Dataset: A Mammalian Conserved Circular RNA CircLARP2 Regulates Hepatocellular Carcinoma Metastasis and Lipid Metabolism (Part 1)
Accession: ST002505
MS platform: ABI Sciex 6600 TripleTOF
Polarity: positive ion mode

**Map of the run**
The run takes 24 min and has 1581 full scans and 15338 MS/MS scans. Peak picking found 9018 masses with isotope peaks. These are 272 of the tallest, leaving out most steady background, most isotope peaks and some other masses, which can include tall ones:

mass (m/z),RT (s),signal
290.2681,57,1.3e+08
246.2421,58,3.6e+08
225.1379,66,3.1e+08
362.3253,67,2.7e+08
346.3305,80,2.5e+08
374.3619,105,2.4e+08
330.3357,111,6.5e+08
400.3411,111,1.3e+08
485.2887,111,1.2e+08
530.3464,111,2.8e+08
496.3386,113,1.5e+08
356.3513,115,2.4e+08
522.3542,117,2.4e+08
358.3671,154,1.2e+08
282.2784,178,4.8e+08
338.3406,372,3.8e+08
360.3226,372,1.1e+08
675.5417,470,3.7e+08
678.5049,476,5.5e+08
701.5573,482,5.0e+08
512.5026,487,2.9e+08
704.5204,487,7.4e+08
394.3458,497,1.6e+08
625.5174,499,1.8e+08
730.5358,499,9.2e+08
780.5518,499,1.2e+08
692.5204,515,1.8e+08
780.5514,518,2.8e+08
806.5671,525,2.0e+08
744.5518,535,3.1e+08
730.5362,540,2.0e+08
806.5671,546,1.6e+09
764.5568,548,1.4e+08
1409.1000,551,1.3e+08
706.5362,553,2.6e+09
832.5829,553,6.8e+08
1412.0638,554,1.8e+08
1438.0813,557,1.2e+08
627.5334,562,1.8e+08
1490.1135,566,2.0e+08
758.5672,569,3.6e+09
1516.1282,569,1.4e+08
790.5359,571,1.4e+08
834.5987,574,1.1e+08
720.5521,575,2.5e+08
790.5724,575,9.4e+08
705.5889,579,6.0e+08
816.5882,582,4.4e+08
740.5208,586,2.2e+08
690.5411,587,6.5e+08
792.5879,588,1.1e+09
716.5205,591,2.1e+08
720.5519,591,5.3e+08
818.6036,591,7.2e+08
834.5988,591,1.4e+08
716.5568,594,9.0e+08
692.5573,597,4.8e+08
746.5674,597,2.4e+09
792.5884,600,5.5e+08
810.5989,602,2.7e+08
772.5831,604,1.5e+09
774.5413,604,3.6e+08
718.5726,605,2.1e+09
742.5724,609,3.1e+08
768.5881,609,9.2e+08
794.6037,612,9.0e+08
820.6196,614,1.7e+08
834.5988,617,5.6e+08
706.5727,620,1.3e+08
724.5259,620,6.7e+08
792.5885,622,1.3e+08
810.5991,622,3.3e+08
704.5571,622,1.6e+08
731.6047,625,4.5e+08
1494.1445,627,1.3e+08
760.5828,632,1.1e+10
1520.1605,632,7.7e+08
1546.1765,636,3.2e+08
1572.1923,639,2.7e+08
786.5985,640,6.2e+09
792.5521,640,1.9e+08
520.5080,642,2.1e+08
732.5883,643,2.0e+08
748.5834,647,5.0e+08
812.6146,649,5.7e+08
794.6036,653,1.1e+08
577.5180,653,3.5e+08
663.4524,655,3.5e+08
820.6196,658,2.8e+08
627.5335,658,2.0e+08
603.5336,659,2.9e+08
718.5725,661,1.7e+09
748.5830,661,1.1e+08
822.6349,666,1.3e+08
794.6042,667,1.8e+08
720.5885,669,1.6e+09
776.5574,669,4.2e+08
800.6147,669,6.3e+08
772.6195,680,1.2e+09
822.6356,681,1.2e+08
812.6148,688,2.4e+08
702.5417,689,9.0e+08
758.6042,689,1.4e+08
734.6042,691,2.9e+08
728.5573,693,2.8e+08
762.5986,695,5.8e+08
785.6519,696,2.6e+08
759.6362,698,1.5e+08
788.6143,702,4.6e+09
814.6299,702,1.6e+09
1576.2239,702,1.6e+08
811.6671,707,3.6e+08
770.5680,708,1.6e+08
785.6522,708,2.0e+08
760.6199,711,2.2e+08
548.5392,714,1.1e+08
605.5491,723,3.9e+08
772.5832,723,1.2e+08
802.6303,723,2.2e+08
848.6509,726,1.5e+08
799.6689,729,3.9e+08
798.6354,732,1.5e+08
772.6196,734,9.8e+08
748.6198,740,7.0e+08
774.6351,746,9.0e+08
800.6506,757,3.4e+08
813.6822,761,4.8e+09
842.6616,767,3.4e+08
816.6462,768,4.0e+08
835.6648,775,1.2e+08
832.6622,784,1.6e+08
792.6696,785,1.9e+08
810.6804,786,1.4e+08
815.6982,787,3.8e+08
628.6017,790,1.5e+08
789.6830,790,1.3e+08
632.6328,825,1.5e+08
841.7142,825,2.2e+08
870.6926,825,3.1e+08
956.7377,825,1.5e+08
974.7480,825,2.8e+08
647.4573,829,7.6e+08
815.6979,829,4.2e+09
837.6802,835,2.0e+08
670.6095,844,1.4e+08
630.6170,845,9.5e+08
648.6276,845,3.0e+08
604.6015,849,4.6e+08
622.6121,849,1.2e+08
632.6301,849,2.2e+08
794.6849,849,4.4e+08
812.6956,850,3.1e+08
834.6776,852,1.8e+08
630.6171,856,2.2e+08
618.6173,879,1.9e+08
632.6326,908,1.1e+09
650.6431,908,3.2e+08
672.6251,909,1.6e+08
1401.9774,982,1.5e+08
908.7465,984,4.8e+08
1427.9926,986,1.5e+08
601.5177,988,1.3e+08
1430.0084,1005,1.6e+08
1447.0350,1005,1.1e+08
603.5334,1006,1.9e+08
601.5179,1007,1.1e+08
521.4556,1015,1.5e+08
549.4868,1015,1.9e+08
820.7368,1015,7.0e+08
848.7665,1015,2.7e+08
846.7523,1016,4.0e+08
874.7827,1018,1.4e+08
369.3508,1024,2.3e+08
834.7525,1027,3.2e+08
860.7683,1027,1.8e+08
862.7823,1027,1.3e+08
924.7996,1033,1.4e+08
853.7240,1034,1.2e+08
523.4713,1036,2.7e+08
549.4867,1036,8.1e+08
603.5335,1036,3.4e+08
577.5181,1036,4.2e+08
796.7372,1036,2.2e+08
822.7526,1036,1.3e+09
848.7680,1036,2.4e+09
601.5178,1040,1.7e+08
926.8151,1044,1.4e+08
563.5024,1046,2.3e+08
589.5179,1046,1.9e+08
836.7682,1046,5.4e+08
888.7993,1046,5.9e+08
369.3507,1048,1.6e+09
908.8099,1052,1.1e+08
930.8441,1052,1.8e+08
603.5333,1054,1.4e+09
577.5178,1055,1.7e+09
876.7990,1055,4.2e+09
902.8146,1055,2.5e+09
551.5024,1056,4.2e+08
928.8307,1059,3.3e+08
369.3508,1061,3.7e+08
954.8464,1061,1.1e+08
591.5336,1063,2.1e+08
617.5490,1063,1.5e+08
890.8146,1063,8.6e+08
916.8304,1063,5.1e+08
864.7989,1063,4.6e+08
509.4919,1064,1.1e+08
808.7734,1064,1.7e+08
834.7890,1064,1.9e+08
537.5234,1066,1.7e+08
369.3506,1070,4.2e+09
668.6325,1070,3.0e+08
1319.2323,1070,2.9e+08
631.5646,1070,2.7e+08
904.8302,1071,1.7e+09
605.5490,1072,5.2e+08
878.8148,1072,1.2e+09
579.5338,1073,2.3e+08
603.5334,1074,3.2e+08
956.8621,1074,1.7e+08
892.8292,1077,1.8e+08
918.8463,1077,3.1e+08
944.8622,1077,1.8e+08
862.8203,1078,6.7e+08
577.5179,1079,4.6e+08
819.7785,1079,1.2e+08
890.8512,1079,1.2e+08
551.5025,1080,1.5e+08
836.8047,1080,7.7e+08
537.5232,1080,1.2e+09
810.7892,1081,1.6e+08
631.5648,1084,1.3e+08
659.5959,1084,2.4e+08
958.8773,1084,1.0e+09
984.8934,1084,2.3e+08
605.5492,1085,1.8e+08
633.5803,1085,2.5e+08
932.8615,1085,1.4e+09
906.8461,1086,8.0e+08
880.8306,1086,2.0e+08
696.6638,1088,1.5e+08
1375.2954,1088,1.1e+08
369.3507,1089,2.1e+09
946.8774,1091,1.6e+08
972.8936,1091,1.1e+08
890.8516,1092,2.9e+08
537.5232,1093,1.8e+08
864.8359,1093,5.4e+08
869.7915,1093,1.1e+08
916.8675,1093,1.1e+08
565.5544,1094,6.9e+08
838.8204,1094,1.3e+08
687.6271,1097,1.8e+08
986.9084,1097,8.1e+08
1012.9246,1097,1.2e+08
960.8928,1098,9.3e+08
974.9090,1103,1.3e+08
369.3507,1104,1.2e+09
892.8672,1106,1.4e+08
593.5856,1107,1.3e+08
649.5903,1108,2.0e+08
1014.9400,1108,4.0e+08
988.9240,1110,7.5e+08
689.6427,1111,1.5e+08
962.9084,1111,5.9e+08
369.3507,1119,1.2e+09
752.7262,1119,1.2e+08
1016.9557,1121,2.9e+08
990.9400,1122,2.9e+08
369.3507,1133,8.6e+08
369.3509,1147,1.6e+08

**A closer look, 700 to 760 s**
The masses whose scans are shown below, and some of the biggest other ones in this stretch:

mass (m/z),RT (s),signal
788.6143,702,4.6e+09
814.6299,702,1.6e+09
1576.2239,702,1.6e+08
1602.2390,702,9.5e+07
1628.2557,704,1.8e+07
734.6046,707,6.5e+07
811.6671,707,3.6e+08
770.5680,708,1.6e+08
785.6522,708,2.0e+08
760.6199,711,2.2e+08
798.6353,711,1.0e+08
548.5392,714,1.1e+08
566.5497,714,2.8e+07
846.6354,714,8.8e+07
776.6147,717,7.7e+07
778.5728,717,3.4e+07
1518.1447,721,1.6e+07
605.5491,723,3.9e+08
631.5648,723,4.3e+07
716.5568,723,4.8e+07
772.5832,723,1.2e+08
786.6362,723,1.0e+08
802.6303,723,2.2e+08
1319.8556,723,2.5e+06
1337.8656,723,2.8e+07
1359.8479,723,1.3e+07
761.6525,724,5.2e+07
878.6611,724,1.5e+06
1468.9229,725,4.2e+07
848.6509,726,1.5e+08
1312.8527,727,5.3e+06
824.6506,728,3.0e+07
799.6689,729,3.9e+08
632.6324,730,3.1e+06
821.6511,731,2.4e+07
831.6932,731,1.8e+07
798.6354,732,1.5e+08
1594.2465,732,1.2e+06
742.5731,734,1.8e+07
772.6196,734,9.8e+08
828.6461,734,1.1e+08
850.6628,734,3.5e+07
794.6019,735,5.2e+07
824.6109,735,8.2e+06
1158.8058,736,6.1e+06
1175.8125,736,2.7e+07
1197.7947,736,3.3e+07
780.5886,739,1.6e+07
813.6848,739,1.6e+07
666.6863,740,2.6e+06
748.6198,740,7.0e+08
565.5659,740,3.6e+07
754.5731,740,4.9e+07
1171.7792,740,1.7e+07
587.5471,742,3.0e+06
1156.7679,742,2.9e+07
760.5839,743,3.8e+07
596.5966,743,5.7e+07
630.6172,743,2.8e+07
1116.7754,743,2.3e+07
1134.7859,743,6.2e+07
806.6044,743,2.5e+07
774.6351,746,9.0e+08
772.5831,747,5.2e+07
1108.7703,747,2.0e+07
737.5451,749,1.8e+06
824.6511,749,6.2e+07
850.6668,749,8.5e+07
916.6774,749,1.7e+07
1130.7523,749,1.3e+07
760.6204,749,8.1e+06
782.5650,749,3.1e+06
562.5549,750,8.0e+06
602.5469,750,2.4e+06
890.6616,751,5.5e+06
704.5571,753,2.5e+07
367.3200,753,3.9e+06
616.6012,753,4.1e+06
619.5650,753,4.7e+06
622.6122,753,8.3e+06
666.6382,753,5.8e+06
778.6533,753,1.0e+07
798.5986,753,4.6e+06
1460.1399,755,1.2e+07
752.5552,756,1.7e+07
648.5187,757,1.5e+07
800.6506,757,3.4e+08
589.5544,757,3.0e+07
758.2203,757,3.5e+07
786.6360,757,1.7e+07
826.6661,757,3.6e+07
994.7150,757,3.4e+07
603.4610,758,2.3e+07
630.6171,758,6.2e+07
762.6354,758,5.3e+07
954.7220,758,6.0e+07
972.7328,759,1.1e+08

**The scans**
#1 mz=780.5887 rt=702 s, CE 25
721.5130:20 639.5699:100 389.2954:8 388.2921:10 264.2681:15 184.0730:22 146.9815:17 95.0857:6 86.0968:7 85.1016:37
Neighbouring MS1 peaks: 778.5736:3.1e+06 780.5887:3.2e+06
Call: The ion is C45H83NO7P+. (p = 0.98). Likely class: Glycerophospholipids.
Peak formulas, by exact mass: 639.5699: C43H75O3+ | 264.2681: C18H34N+ | 184.0730: C5H15NO4P+ | 95.0857: C7H11+ | 86.0968: C5H12N+ | 85.1016: C6H13+

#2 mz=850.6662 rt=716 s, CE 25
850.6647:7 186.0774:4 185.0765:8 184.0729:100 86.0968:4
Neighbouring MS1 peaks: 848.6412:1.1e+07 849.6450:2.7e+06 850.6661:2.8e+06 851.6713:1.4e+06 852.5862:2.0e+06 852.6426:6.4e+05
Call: ether phosphatidylcholine; PC O-42:5; C50H92NO7P; [M+H]+.
Peak formulas, by exact mass: 850.6647: precursor | 184.0729: C5H15NO4P+ | 86.0968: C5H12N+

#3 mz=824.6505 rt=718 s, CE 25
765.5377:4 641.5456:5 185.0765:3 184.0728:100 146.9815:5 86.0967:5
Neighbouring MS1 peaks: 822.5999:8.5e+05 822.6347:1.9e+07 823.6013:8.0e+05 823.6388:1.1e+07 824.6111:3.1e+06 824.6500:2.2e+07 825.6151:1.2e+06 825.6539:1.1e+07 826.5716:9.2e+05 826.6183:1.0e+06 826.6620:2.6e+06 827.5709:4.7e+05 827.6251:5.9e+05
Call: Lipid PC O-40:4 (C48H90NO7P, [M+H]+); chains and positions are not fixed. (p = 0.93).
Peak formulas, by exact mass: 184.0728: C5H15NO4P+ | 86.0967: C5H12N+

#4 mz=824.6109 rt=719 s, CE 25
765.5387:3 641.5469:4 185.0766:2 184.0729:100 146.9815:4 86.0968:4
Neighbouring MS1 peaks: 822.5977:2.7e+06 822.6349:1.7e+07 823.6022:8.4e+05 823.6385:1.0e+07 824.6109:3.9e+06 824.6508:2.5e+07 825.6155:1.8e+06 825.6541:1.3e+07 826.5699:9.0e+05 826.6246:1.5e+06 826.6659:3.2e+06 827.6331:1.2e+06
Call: Ion formula probably C45H88NNaO8P+. This ion alone may not settle the call. (p = 0.68) The spectrum may be mixed.
Peak formulas, by exact mass: 146.9815: C2H5NaO4P+ | 86.0968: C5H12N+

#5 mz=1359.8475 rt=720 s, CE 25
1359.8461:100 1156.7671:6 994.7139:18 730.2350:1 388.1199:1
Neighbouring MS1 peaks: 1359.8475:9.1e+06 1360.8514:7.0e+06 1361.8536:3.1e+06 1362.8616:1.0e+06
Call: Likely formula C68H124N2O23 ([M+Na]+, ion C68H124N2NaO23+). (p = 0.72)

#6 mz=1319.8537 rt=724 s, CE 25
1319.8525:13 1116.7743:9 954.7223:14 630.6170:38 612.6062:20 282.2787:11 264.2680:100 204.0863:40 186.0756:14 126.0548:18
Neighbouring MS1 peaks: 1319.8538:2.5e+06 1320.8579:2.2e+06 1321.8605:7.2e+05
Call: Tentatively GA1 d18:1/24:1, CCCCCCCCC=CCCCCCCCCCCCCCC(=O)NC(COC1OC(CO)C(OC2OC(CO)C(OC3OC(CO)C(O)C(OC4OC(CO)C(O)C(O)C4O)C3NC(C)=O)C(O)C2O)C(O)C1O)C(O)C=CCCCCCCCCCCCCC or a related isomer (C68H124N2O23, [M+H-H2O]+). (p = 0.52).
Peak formulas, by exact mass: 1319.8525: precursor | 282.2787: C18H36NO+ | 264.2680: C18H34N+ | 204.0863: C8H14NO5+ | 186.0756: C8H12NO4+ | 126.0548: C6H8NO2+

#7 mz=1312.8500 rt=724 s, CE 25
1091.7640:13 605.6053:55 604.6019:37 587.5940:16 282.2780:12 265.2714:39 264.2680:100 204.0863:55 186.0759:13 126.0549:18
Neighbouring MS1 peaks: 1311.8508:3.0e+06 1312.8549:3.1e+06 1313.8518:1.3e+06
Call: Tentatively CCCCCCCCCCCCCC=CC(O)C(COC1OC(CO)C(OC2OC(CO)C(O)C(OC3OC(CO)C(O)C(OC4OC(CO)C(O)C(O)C4O)C3NC(C)=O)C2O)C(O)C1O)NC(=O)CCCCCCCCCCCCCCCCCCCCC or a related isomer (C66H122N2O23, [M+H]+). What was isolated is the M+1 isotope of that ion. (p = 0.51)

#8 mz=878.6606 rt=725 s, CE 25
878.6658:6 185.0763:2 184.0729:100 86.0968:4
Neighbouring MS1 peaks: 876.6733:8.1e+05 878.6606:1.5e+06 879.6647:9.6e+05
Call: Ion formula probably C51H93NO8P+. (p = 0.84).
Peak formulas, by exact mass: 878.6658: precursor | 184.0729: C5H15NO4P+ | 86.0968: C5H12N+

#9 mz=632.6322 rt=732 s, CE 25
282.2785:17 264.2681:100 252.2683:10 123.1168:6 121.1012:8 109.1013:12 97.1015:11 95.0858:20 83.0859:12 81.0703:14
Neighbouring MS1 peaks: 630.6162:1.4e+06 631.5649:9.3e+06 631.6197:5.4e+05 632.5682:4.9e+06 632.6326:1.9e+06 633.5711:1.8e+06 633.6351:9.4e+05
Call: Tentatively the lipid Cer 42:1;O2 (C42H83NO3, [M+H-H2O]+). (p = 0.55) The spectrum may be mixed.
Peak formulas, by exact mass: 282.2785: C18H36NO+ | 264.2681: C18H34N+ | 252.2683: C17H34N+ | 123.1168: C9H15+ | 121.1012: C9H13+ | 109.1013: C8H13+ | 97.1015: C7H13+ | 95.0858: C7H11+ | 83.0859: C6H11+ | 81.0703: C6H9+

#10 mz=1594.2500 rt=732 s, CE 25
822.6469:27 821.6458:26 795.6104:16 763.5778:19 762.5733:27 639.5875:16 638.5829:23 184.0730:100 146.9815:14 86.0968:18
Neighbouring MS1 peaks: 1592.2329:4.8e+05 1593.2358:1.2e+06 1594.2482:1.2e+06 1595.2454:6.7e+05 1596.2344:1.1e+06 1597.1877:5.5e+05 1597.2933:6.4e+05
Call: Ion formula probably C90H176N2NaO14P2+. This ion alone may not settle the call. Much of the strong signal is not assigned to this ion.

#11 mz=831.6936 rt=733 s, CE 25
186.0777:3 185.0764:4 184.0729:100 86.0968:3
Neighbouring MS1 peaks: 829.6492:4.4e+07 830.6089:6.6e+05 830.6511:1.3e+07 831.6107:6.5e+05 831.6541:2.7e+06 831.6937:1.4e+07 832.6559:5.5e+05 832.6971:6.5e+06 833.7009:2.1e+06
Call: Ion formula probably C47H96N2O7P+. This ion alone may not settle the call. (p = 0.59).
Peak formulas, by exact mass: 184.0729: C5H15NO4P+

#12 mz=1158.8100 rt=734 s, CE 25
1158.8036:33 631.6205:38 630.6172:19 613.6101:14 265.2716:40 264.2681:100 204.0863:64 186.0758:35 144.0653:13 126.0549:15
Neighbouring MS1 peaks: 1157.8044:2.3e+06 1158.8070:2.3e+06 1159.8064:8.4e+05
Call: Low-mass fragments fit 144.0653 C6H10NO3+, 126.0549 C6H8NO2+. No confident formula. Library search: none.

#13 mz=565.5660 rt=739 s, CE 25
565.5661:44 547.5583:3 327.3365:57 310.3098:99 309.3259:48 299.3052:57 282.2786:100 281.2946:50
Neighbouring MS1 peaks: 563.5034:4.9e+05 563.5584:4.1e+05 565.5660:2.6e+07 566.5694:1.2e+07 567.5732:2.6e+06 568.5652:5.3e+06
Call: Likely N-[2-(hexadecanoylamino)ethyl]octadecanamide, CCCCCCCCCCCCCCCCCC(=O)NCCNC(=O)CCCCCCCCCCCCCCC or a close isomer (C36H72N2O2, [M+H]+). (p = 0.73). Likely class: Fatty Acyls.
Peak formulas, by exact mass: 565.5661: precursor | 327.3365: C20H43N2O+ | 310.3098: C20H40NO+ | 309.3259: C20H41N2+ | 299.3052: C18H39N2O+ | 282.2786: C18H36NO+ | 281.2946: C18H37N2+

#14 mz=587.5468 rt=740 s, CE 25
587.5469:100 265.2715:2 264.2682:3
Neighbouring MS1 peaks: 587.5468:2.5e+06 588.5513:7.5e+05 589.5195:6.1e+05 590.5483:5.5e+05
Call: Appears at about the same time as scan 13, and the two masses fit one molecule, C36H72N2O2, as [M+H]+ there and [M+Na]+ here. Tentatively N-[2-(hexadecanoylamino)ethyl]octadecanamide, CCCCCCCCCCCCCCCCCC(=O)NCCNC(=O)CCCCCCCCCCCCCCC or a related isomer (C36H72N2O2, [M+Na]+). This ion alone may not settle the call. (p = 0.69).
Peak formulas, by exact mass: 587.5469: precursor | 264.2682: C18H34N+

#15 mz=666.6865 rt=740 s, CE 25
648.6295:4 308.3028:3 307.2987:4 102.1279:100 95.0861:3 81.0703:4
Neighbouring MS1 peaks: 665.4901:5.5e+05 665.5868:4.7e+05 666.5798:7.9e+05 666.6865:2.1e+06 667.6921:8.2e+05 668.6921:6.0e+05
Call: Low-mass fragments fit 102.1279 C6H16N+. Ranked ion formulas (unconfirmed): C42H88N3O2+ 0.12. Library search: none.

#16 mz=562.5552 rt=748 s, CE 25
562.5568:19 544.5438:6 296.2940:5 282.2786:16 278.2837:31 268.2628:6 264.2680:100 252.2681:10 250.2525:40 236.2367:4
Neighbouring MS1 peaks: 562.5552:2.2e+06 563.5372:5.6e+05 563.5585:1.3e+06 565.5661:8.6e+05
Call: Cer 37:1;O2, C37H73NO3, [M+H-H2O]+; ceramide by its class-specific fragments.
Peak formulas, by exact mass: 562.5568: precursor | 282.2786: C18H36NO+ | 278.2837: C19H36N+ | 268.2628: C17H34NO+ | 264.2680: C18H34N+ | 252.2681: C17H34N+ | 250.2525: C17H32N+

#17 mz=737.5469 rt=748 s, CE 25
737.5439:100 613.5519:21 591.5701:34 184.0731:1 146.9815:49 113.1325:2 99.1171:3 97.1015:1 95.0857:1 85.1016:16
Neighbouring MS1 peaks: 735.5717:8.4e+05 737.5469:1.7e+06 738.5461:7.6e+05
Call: Low-mass fragments fit 99.1171 C7H15+, 85.1016 C6H13+. No confident formula. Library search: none.

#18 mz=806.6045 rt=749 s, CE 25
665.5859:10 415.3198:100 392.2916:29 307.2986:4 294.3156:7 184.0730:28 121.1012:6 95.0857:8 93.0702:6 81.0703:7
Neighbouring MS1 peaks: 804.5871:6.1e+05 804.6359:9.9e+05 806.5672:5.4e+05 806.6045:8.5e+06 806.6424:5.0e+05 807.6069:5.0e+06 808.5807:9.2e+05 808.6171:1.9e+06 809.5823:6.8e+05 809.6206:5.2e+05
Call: The ion is C47H85NO7P+. (p = 0.99).
Peak formulas, by exact mass: 415.3198: C27H43O3+ | 392.2916: C20H43NO4P+ | 294.3156: C20H40N+ | 184.0730: C5H15NO4P+ | 121.1012: C9H13+ | 95.0857: C7H11+ | 93.0702: C7H9+ | 81.0703: C6H9+

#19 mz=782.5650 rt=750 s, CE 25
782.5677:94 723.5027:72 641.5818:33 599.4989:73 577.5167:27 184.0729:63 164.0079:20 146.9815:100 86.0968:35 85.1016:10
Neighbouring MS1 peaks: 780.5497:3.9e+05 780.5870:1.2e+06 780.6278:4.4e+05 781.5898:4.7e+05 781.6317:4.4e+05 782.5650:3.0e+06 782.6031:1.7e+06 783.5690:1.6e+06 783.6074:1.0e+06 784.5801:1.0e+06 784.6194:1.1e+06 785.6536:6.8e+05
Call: Lipid PC 34:1 (C42H82NO8P, [M+Na]+); chains and positions are not fixed. (p = 0.93).
Peak formulas, by exact mass: 782.5677: precursor | 577.5167: C35H70NaO4+ | 164.0079: C2H8NNaO4P+ | 146.9815: C2H5NaO4P+ | 86.0968: C5H12N+ | 85.1016: C6H13+

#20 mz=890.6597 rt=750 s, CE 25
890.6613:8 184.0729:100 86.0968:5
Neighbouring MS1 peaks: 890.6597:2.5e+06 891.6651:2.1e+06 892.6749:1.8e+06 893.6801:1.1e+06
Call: [M+H]+ of PC 44:6, C52H92NO8P (rule-based lipid annotation). Only the total of carbons and double bonds is known.
Peak formulas, by exact mass: 890.6613: precursor | 184.0729: C5H15NO4P+ | 86.0968: C5H12N+

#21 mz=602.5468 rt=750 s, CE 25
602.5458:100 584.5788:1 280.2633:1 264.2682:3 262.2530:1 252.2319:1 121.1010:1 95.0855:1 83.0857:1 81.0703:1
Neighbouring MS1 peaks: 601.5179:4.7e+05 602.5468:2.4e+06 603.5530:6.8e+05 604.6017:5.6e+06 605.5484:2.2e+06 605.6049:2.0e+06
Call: Lipid Cer 37:1;O2 (C37H73NO3, [M+Na]+); chains and positions are not fixed. This ion alone may not settle the call. (p = 0.92).
Peak formulas, by exact mass: 602.5458: precursor | 280.2633: C18H34NO+ | 264.2682: C18H34N+ | 262.2530: C18H32N+ | 252.2319: C16H30NO+ | 121.1010: C9H13+ | 95.0855: C7H11+ | 83.0857: C6H11+ | 81.0703: C6H9+

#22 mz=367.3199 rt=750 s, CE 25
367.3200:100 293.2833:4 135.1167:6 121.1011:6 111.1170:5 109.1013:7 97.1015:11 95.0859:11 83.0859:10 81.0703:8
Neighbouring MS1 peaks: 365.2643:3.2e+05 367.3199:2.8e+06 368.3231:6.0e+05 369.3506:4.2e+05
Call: The ion is C23H43O3+. (p = 1.00).
Peak formulas, by exact mass: 367.3200: precursor | 293.2833: C20H37O+ (C3H6O2 lost) | 135.1167: C10H15+ | 121.1011: C9H13+ | 111.1170: C8H15+ | 109.1013: C8H13+ | 97.1015: C7H13+ | 95.0859: C7H11+ | 83.0859: C6H11+ | 81.0703: C6H9+

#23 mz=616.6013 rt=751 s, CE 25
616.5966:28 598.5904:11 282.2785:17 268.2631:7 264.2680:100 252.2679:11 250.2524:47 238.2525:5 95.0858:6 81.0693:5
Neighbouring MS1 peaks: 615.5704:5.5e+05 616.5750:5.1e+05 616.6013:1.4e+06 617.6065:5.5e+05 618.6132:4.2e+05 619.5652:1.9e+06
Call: ceramide; Cer 41:2;O2; C41H79NO3; [M+H-H2O]+.
Peak formulas, by exact mass: 616.5966: precursor | 282.2785: C18H36NO+ | 268.2631: C17H34NO+ | 264.2680: C18H34N+ | 252.2679: C17H34N+ | 250.2524: C17H32N+ | 238.2525: C16H32N+ | 95.0858: C7H11+ | 81.0693: C6H9+

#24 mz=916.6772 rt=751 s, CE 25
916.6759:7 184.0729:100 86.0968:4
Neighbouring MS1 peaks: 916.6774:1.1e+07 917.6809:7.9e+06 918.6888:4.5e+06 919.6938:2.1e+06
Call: Likely formula C54H94NO8P ([M+H]+, ion C54H95NO8P+). (p = 0.98). Likely class: Glycerophospholipids.
Peak formulas, by exact mass: 916.6759: precursor | 184.0729: C5H15NO4P+

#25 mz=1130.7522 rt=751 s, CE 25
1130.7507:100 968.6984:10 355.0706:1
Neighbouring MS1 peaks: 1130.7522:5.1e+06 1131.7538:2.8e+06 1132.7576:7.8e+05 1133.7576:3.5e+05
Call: Tentatively CCCCCCCCCCC=CC(O)C(COC1OC(CO)C(OC2OC(CO)C(OC3OC(CO)C(O)C(O)C3O)C(O)C2O)C(O)C1O)NC(=O)CCCCCCCCCCCCCCCCCCCCCCCC or a related isomer (C58H109NO18, [M+Na]+). This ion alone may not settle the call. (p = 0.52)

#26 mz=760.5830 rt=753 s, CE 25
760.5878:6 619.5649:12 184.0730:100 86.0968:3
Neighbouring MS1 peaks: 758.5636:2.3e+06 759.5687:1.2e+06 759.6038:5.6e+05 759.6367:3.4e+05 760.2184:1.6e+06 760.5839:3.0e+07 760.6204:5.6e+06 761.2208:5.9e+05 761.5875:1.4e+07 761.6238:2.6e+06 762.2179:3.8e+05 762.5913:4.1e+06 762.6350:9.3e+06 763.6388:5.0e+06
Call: The ion is C42H83NO8P+. (p = 1.00). Likely class: Glycerophospholipids.
Peak formulas, by exact mass: 760.5878: precursor | 619.5649: C40H75O4+ | 184.0730: C5H15NO4P+

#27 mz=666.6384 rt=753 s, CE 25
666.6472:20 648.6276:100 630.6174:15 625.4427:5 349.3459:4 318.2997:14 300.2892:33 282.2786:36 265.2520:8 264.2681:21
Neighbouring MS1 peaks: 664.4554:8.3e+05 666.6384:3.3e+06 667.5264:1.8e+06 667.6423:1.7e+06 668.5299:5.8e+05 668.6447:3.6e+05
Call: Likely formula C42H83NO4 ([M+H]+, ion C42H84NO4+). (p = 1.00). Likely class: Sphingolipids.
Peak formulas, by exact mass: 666.6472: precursor | 648.6276: C42H82NO3+ (H2O lost) | 630.6174: C42H80NO2+ (2 H2O lost) | 318.2997: C18H40NO3+ | 300.2892: C18H38NO2+ | 282.2786: C18H36NO+ | 265.2520: C18H33O+ | 264.2681: C18H34N+

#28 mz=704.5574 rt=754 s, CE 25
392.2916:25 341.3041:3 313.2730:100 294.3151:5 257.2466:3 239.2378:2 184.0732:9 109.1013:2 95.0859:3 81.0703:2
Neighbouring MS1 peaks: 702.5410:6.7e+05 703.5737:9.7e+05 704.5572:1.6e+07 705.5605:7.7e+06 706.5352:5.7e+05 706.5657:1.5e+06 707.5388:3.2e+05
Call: Lipid PE O-34:1 (C39H78NO7P, [M+H]+), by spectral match.
Peak formulas, by exact mass: 392.2916: C20H43NO4P+ | 313.2730: C19H37O3+ | 294.3151: C20H40N+ | 239.2378: C16H31O+ | 184.0732: C5H15NO4P+ | 109.1013: C8H13+ | 95.0859: C7H11+

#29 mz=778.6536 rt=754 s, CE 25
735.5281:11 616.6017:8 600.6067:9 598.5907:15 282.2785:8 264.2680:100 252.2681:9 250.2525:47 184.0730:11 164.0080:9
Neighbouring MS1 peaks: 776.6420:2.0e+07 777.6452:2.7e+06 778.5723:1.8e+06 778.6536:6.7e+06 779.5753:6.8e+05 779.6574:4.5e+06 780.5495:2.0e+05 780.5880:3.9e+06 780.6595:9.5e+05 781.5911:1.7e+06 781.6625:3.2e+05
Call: Likely formula C47H89NO8 ([M+H-H2O]+, ion C47H88NO7+). (p = 0.97).
Peak formulas, by exact mass: 616.6017: C41H78NO2+ | 600.6067: C41H78NO+ | 282.2785: C18H36NO+ | 264.2680: C18H34N+ | 252.2681: C17H34N+ | 250.2525: C17H32N+

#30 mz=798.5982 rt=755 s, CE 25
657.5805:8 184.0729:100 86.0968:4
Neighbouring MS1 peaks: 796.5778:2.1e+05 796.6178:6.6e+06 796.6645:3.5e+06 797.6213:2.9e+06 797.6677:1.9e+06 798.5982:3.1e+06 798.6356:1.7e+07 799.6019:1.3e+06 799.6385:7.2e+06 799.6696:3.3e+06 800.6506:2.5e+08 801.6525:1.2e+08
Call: The ion is C45H85NO8P+. (p = 1.00).
Peak formulas, by exact mass: 657.5805: C43H77O4+ | 184.0729: C5H15NO4P+

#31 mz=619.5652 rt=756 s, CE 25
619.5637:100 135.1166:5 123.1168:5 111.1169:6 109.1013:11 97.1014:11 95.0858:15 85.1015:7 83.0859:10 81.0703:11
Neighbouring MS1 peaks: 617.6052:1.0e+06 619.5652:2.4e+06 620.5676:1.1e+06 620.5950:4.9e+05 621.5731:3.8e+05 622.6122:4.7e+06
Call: Likely formula C40H76O5 ([M+H-H2O]+, ion C40H75O4+). (p = 0.92). Likely class: Glycerolipids.
Peak formulas, by exact mass: 619.5637: precursor | 135.1166: C10H15+ | 123.1168: C9H15+ | 111.1169: C8H15+ | 109.1013: C8H13+ | 97.1014: C7H13+ | 95.0858: C7H11+ | 85.1015: C6H13+ | 83.0859: C6H11+ | 81.0703: C6H9+

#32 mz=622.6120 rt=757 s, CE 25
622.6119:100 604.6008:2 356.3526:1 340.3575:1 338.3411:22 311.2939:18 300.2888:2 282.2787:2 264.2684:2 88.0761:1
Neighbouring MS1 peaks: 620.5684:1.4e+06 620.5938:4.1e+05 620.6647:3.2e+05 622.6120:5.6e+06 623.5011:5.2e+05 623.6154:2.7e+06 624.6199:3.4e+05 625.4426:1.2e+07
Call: The ion is C40H80NO3+. (p = 1.00). Likely class: Fatty Acyls.
Peak formulas, by exact mass: 622.6119: precursor | 356.3526: C22H46NO2+ | 340.3575: C22H46NO+ | 338.3411: C22H44NO+ | 311.2939: C20H39O2+ | 282.2787: C18H36NO+ | 264.2684: C18H34N+ | 88.0761: C4H10NO+

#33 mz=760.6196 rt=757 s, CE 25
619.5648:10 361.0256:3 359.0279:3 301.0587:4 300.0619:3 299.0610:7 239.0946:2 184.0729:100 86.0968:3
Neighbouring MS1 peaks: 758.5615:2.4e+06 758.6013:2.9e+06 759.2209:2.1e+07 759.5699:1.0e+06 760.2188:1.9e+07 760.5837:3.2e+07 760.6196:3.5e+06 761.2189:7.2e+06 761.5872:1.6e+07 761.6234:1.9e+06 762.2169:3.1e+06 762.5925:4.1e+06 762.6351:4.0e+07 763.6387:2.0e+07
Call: Likely formula C43H86NO7P ([M+H]+, ion C43H87NO7P+). (p = 0.96).
Peak formulas, by exact mass: 619.5648: C40H75O4+ | 184.0729: C5H15NO4P+

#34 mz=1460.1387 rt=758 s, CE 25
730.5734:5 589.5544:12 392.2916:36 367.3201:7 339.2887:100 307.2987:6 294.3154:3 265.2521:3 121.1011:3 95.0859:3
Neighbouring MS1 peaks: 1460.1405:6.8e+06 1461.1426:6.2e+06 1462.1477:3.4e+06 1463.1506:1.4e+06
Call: Lipid PE O-36:2 (C41H80NO7P, [2M+H]+); chains and positions are not fixed. This ion alone may not settle the call. (p = 0.92).
Peak formulas, by exact mass: 392.2916: C20H43NO4P+ | 367.3201: C23H43O3+ | 339.2887: C21H39O3+

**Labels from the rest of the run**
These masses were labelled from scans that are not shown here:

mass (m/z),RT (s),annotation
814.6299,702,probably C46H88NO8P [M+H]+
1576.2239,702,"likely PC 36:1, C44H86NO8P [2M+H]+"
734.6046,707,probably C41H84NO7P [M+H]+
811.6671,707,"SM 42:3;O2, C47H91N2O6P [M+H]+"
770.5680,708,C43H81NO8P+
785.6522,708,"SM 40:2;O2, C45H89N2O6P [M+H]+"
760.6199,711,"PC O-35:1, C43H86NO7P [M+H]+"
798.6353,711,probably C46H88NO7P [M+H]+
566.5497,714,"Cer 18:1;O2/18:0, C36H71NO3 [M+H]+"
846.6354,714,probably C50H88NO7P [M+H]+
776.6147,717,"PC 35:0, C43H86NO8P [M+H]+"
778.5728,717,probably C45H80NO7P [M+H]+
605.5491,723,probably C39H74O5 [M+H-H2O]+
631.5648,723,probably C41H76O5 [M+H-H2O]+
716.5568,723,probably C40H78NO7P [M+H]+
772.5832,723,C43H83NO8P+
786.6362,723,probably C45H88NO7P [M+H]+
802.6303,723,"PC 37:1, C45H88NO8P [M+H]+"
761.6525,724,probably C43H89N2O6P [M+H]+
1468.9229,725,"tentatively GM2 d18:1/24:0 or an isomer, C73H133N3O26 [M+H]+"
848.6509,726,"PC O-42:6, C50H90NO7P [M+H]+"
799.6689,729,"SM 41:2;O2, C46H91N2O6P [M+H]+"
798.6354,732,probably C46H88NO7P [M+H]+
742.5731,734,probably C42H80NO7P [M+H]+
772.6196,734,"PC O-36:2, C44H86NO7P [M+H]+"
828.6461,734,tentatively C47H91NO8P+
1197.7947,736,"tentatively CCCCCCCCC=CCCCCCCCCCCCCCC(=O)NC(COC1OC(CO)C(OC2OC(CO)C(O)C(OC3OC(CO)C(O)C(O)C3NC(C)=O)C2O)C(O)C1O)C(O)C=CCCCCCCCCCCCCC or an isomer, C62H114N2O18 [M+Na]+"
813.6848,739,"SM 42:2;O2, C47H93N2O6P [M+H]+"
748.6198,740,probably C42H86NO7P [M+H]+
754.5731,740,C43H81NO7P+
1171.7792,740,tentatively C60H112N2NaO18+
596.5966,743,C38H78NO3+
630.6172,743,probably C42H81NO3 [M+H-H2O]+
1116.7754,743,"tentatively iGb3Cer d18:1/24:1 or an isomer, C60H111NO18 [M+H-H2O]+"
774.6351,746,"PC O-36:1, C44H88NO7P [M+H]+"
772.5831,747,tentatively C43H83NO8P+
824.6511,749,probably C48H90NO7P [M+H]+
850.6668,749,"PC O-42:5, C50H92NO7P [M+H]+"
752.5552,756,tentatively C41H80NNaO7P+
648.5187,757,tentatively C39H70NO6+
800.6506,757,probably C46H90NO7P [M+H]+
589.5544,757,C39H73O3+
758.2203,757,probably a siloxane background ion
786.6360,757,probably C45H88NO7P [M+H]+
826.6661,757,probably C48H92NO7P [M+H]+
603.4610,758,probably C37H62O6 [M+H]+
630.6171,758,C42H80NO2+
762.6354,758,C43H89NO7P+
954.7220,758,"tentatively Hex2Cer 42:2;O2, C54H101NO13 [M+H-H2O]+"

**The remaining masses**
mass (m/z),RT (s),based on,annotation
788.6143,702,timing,probably [M+H]+ of the molecule that gives 1576.2239 (likely PC 36:1)
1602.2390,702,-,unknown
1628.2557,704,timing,probably [2M+H]+ of the molecule that gives 814.6299 (C46H88NO8P)
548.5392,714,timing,probably [M+H-H2O]+ of the molecule that gives 566.5497 (Cer 18:1;O2/18:0)
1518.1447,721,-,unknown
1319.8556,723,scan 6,"tentatively GA1 d18:1/24:1 or an isomer, C68H124N2O23 [M+H-H2O]+"
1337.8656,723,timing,probably [M+H]+ of the molecule that gives 1319.8556 (tentatively GA1 d18:1/24:1 or an isomer)
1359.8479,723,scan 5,probably C68H124N2O23 [M+Na]+
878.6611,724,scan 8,tentatively C51H93NO8P+
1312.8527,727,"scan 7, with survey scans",probably an isotope peak of 1311.8489
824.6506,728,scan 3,"PC O-40:4, C48H90NO7P [M+H]+"
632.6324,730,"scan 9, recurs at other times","tentatively Cer 42:1;O2, C42H83NO3 [M+H-H2O]+ (the spectrum may be mixed) (perhaps background, or a peak's tail)"
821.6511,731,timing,probably [M+Na]+ of the molecule that gives 799.6689 (SM 41:2;O2)
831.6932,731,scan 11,tentatively C47H96N2O7P+
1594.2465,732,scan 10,tentatively C90H176N2NaO14P2+ (the spectrum may be mixed)
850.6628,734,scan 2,"PC O-42:5, C50H92NO7P [M+H]+"
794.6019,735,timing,probably [M+Na]+ of the molecule that gives 772.6196 (PC O-36:2)
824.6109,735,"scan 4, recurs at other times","tentatively C45H88NNaO8P+ (the spectrum may be mixed) (perhaps background, or a peak's tail)"
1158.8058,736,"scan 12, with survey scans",probably an isotope peak of 1157.8018
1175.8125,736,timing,probably [M+H]+ of the molecule that gives 1197.7947 (C62H114N2O18)
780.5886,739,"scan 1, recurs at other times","C45H83NO7P+ (perhaps background, or a peak's tail)"
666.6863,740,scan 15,unknown
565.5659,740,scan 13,"likely N-[2-(hexadecanoylamino)ethyl]octadecanamide or an isomer, C36H72N2O2 [M+H]+, usually a lab contaminant"
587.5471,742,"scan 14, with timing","probably [M+Na]+ of the molecule that gives 565.5659 (likely N-[2-(hexadecanoylamino)ethyl]octadecanamide or an isomer), usually a lab contaminant"
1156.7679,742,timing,probably [M+Na]+ of the molecule that gives 1116.7754 (tentatively iGb3Cer d18:1/24:1 or an isomer)
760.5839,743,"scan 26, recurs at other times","C42H83NO8P+ (perhaps background, or a peak's tail)"
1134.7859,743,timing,probably [M+H]+ of the molecule that gives 1116.7754 (tentatively iGb3Cer d18:1/24:1 or an isomer)
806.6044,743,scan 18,C47H85NO7P+
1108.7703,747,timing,probably [M+H]+ of the molecule that gives 1130.7523 (C58H109NO18)
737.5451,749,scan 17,unknown
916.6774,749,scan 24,probably C54H94NO8P [M+H]+
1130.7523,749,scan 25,"tentatively CCCCCCCCCCC=CC(O)C(COC1OC(CO)C(OC2OC(CO)C(OC3OC(CO)C(O)C(O)C3O)C(O)C2O)C(O)C1O)NC(=O)CCCCCCCCCCCCCCCCCCCCCCCC or an isomer, C58H109NO18 [M+Na]+"
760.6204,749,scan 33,probably C43H86NO7P [M+H]+
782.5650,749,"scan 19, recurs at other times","PC 34:1, C42H82NO8P [M+Na]+ (perhaps background, or a peak's tail)"
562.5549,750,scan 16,"Cer 37:1;O2, C37H73NO3 [M+H-H2O]+"
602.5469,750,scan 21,"likely Cer 37:1;O2, C37H73NO3 [M+Na]+"
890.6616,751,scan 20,"PC 44:6, C52H92NO8P [M+H]+"
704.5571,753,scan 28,"putatively PE O-34:1, C39H78NO7P [M+H]+"
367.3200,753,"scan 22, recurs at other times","C23H43O3+ (perhaps background, or a peak's tail)"
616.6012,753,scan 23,"Cer 41:2;O2, C41H79NO3 [M+H-H2O]+"
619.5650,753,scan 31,probably C40H76O5 [M+H-H2O]+
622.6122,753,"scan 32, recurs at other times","C40H80NO3+ (perhaps background, or a peak's tail)"
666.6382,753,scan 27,probably C42H83NO4 [M+H]+
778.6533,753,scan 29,probably C47H89NO8 [M+H-H2O]+
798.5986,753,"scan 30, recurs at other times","C45H85NO8P+ (perhaps background, or a peak's tail)"
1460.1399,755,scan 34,"likely PE O-36:2, C41H80NO7P [2M+H]+"
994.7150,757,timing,probably [M+Na]+ of the molecule that gives 954.7220 (tentatively Hex2Cer 42:2;O2)
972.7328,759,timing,probably [M+H]+ of the molecule that gives 954.7220 (tentatively Hex2Cer 42:2;O2)

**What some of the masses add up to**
- At 702 s, 2 masses probably come from one molecule, likely PC 36:1 (C44H86NO8P): 1576.2239 [2M+H]+ and 788.6143 [M+H]+.
- At 702 s, 2 masses probably come from one molecule, C46H88NO8P: 814.6299 [M+H]+ and 1628.2557 [2M+H]+.
- At 714 s, 2 masses probably come from one molecule, Cer 18:1;O2/18:0 (C36H71NO3): 566.5497 [M+H]+ and 548.5392 [M+H-H2O]+.
- At 723 s, 2 masses probably come from one molecule, tentatively GA1 d18:1/24:1 or an isomer (C68H124N2O23): 1319.8556 [M+H-H2O]+ and 1337.8656 [M+H]+.
- At 729 s, 2 masses probably come from one molecule, SM 41:2;O2 (C46H91N2O6P): 799.6689 [M+H]+ and 821.6511 [M+Na]+.
- At 734 s, 2 masses probably come from one molecule, PC O-36:2 (C44H86NO7P): 772.6196 [M+H]+ and 794.6019 [M+Na]+.
- At 736 s, 2 masses probably come from one molecule, tentatively CCCCCCCCC=CCCCCCCCCCCCCCC(=O)NC(COC1OC(CO)C(OC2OC(CO)C(O)C(OC3OC(CO)C(O)C(O)C3NC(C)=O)C2O)C(O)C1O)C(O)C=CCCCCCCCCCCCCC or an isomer (C62H114N2O18): 1197.7947 [M+Na]+ and 1175.8125 [M+H]+.
- At 740 s, 2 masses probably come from one molecule, likely N-[2-(hexadecanoylamino)ethyl]octadecanamide or an isomer (C36H72N2O2), usually a lab contaminant: 565.5659 [M+H]+ and 587.5471 [M+Na]+.
- At 743 s, 3 masses probably come from one molecule, tentatively iGb3Cer d18:1/24:1 or an isomer (C60H111NO18): 1116.7754 [M+H-H2O]+, 1134.7859 [M+H]+ and 1156.7679 [M+Na]+.
- At 749 s, 2 masses probably come from one molecule, tentatively CCCCCCCCCCC=CC(O)C(COC1OC(CO)C(OC2OC(CO)C(OC3OC(CO)C(O)C(O)C3O)C(O)C2O)C(O)C1O)NC(=O)CCCCCCCCCCCCCCCCCCCCCCCC or an isomer (C58H109NO18): 1130.7523 [M+Na]+ and 1108.7703 [M+H]+.
- At 758 s, 3 masses probably come from one molecule, tentatively Hex2Cer 42:2;O2 (C54H101NO13): 954.7220 [M+H-H2O]+, 972.7328 [M+H]+ and 994.7150 [M+Na]+.